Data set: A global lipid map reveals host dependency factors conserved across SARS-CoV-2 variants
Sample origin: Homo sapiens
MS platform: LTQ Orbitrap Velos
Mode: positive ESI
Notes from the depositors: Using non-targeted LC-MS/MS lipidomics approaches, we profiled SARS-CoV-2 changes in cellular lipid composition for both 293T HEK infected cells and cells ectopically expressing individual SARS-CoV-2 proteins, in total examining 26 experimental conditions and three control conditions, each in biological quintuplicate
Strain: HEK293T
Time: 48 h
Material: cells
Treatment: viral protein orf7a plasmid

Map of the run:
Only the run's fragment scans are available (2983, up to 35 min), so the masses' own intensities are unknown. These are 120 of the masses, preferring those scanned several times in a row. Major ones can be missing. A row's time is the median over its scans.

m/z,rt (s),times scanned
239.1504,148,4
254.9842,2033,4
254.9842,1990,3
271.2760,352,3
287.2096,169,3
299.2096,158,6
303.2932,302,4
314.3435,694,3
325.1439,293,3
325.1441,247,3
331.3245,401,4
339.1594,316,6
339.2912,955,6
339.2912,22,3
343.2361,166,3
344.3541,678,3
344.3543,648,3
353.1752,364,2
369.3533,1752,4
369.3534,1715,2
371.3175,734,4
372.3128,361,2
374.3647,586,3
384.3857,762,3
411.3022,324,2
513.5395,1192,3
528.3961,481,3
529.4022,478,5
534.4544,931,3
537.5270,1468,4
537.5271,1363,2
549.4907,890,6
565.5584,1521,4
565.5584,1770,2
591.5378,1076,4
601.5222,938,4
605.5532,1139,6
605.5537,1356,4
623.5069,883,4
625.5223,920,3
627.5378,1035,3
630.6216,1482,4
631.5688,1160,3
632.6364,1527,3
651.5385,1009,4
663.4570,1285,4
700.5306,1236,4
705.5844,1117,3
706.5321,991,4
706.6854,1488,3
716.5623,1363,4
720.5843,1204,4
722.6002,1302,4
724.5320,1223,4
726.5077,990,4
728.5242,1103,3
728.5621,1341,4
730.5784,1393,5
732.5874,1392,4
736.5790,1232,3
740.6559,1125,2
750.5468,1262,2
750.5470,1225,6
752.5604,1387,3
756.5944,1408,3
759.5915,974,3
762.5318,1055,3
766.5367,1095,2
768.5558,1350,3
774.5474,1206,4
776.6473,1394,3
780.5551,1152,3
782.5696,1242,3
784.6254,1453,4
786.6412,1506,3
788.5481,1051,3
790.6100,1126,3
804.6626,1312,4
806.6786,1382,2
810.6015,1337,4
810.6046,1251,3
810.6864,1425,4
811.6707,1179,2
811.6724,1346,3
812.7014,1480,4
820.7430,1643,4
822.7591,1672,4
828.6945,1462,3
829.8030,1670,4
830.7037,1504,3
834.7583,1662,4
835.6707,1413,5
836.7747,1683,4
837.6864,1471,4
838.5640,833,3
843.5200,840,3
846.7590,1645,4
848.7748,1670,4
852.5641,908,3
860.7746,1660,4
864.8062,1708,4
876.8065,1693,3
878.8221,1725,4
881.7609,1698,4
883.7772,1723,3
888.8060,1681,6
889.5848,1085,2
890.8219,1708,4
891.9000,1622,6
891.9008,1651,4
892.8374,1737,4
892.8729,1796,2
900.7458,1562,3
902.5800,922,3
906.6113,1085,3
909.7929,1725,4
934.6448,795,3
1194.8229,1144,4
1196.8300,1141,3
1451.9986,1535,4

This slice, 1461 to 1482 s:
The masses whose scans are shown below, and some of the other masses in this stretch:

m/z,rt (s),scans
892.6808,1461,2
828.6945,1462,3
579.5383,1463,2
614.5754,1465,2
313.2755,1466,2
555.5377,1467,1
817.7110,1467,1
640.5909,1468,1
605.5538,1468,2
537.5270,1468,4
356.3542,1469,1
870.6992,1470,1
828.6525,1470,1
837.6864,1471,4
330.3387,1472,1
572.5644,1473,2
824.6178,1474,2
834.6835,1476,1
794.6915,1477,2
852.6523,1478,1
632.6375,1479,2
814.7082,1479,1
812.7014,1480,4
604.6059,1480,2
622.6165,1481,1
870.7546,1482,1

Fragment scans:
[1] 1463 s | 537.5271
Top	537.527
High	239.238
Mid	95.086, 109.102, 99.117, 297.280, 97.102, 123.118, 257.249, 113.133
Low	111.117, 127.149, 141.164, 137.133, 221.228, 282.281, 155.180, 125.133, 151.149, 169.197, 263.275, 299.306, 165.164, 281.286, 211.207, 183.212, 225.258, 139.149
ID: Tentative formulas, best first: C35H69O3+, score 0.88. The first would be C35H68O3 as [M+H]+. Assuming C35H69O3+: assigned product ions: 297.280 C19H37O2+, 281.286 C19H37O+, 263.275 C19H35+, 257.249 C16H33O2+, 239.238 C16H31O+, 225.258 C16H33+, 221.228 C16H29+, 211.207 C14H27O+, 183.212 C13H27+, 169.197 C12H25+, 165.164 C12H21+, 155.180 C11H23+, 151.149 C11H19+, 141.164 C10H21+, 137.133 C10H17+, 127.149 C9H19+, 125.133 C9H17+, 123.118 C9H15+, 113.133 C8H17+, 111.117 C8H15+, 109.102 C8H13+, 99.117 C7H15+, 97.102 C7H13+, 95.086 C7H11+.

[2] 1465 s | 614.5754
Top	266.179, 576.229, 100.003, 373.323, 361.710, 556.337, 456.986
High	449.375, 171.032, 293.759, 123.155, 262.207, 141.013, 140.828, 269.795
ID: Ion formula probably C37H76NO5+.

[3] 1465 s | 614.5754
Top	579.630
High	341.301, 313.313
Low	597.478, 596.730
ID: Ion formula probably C37H76NO5+. Much of the strong signal is not assigned to this ion.

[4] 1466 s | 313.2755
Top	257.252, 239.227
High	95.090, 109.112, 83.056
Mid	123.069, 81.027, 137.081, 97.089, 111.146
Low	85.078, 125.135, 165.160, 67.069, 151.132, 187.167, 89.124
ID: Ion formula C19H37O3+; adduct and structure open. This scan alone may not settle the call. Much of the strong signal is not assigned to this ion.

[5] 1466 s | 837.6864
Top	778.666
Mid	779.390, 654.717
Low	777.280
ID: Ion formula probably C47H95N2NaO6P+. This scan alone may not settle the call.

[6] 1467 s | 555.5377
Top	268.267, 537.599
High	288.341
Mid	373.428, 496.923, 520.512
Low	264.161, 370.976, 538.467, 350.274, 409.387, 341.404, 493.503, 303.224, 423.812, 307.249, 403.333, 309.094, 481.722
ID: Ion formula probably C35H71O4+. This ion alone may not settle the call. Much of the strong signal is not assigned to this ion.

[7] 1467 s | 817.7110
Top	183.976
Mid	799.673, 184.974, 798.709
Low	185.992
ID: Ion formula probably C47H96N2O6P+. What was isolated is the M+2 isotope of that ion.

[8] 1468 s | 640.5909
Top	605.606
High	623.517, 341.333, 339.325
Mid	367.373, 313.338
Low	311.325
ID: Ion formula probably C39H78NO5+. Much of the strong signal is not assigned to this ion.

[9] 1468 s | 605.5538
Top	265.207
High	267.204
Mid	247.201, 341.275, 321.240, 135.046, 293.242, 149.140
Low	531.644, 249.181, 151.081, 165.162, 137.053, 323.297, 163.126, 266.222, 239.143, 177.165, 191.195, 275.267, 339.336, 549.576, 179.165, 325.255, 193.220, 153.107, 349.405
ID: Ion formula probably C39H73O4+. Much of the strong signal is not assigned to this ion.

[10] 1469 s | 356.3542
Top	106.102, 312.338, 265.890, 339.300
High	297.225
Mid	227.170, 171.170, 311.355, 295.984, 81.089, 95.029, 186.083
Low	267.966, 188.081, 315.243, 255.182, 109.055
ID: Ion formula probably C22H46NO2+.

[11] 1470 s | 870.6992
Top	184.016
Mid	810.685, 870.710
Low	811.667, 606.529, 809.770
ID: Tentatively the lipid PC 42:2 (C50H96NO8P, [M+H]+). Estimated probability 0.69.
Assigned peaks: 184.016 C7H7NO3P+

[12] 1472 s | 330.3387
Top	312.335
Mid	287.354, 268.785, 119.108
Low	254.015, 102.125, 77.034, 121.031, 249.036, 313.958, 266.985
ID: Ion formula probably C20H44NO2+. Much of the strong signal is not assigned to this ion.

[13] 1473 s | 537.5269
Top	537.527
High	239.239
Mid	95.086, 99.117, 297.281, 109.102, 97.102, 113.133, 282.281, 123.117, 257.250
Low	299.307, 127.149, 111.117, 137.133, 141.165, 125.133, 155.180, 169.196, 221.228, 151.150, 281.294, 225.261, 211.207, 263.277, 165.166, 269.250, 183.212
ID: Tentative formulas, best first: C35H69O3+, score 0.84. The first would be C35H68O3 as [M+H]+. Assuming C35H69O3+: assigned product ions: 297.281 C19H37O2+, 257.250 C16H33O2+, 239.239 C16H31O+, 221.228 C16H29+, 211.207 C14H27O+, 183.212 C13H27+, 169.196 C12H25+, 155.180 C11H23+, 141.165 C10H21+, 137.133 C10H17+, 127.149 C9H19+, 125.133 C9H17+, 123.117 C9H15+, 113.133 C8H17+, 111.117 C8H15+, 109.102 C8H13+, 99.117 C7H15+, 97.102 C7H13+, 95.086 C7H11+.

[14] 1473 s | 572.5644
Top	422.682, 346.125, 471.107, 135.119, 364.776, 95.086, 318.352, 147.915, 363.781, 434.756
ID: Ion formula probably C35H74NO4+.

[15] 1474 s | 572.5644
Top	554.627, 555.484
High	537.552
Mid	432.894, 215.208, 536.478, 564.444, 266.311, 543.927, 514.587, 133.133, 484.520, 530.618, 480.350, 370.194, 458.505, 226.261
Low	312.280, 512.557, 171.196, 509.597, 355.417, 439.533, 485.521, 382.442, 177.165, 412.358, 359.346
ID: Ion formula probably C35H74NO4+. This scan alone may not settle the call.

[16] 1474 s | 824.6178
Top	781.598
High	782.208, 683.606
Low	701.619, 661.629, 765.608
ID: Likely formula C45H88NO8P ([M+Na]+, ion C45H88NNaO8P+). This scan alone may not settle the call. Estimated probability 0.90.
Assigned peaks: 661.629 C40H86O4P+

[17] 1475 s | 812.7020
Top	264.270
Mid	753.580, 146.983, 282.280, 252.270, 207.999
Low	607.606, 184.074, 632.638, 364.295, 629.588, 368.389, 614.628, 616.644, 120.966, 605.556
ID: Lipid: HexCer 18:1;O2/24:0 (C48H93NO8, [M+H]+).
Assigned peaks: 252.270 C17H34N+; 264.270 C18H34N+; 282.280 C18H36NO+; 607.606 C40H79O3+; 632.638 C42H82NO2+

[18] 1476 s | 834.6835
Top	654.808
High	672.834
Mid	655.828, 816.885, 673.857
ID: Elutes with scan 17, and the two masses fit one molecule, C48H93NO8, as [M+H]+ there and [M+Na]+ here. So this ion is probably C48H93NNaO8+.

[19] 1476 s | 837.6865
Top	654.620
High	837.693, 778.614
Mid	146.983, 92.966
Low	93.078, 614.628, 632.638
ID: Probably SM 42:1;O2, C47H95N2O6P, as [M+Na]+. Estimated probability 0.82.
Assigned peaks: 146.983 C2H5NaO4P+; 778.614 C44H86NNaO6P+ loss of C3H9N; 837.693 C47H95N2NaO6P+ (precursor)

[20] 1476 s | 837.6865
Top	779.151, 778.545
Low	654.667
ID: Ion formula C47H95N2NaO6P+; adduct and structure open. This scan alone may not settle the call.

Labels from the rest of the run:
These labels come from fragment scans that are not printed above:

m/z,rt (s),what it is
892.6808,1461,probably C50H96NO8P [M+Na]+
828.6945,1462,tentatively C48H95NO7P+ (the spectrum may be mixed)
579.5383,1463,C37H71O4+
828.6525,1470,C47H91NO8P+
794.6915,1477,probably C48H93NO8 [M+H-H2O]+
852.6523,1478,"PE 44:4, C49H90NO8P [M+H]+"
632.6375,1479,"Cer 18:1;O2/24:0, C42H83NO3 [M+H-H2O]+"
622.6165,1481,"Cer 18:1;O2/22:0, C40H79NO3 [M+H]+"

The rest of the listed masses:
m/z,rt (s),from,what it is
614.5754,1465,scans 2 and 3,tentatively C37H76NO5+
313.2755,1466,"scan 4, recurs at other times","probably C19H37O3+ (the spectrum may be mixed) (perhaps background, or a peak's tail)"
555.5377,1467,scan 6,tentatively C35H71O4+ (the spectrum may be mixed)
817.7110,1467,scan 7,perhaps an isotope peak of C47H96N2O6P+
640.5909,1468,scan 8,tentatively C39H78NO5+ (the spectrum may be mixed)
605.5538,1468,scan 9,tentatively C39H73O4+ (the spectrum may be mixed)
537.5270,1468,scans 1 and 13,unknown
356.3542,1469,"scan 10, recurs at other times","tentatively C22H46NO2+ (perhaps background, or a peak's tail)"
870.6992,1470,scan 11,"tentatively PC 42:2, C50H96NO8P [M+H]+"
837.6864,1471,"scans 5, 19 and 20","likely SM 42:1;O2, C47H95N2O6P [M+Na]+"
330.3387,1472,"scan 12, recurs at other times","tentatively C20H44NO2+ (the spectrum may be mixed) (perhaps background, or a peak's tail)"
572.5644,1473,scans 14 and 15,tentatively C35H74NO4+
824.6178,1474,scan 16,probably C45H88NO8P [M+Na]+
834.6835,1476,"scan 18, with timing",probably [M+Na]+ of the molecule that gives 812.7014 (HexCer 18:1;O2/24:0)
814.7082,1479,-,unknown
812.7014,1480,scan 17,"HexCer 18:1;O2/24:0, C48H93NO8 [M+H]+"
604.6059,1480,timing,probably [M+H-H2O]+ of the molecule that gives 622.6165 (Cer 18:1;O2/22:0)
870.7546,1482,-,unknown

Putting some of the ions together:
- At 1480 s, 2 masses probably come from one molecule, HexCer 18:1;O2/24:0 (C48H93NO8): 812.7014 [M+H]+ and 834.6835 [M+Na]+.
- At 1481 s, 2 masses probably come from one molecule, Cer 18:1;O2/22:0 (C40H79NO3): 622.6165 [M+H]+ and 604.6059 [M+H-H2O]+.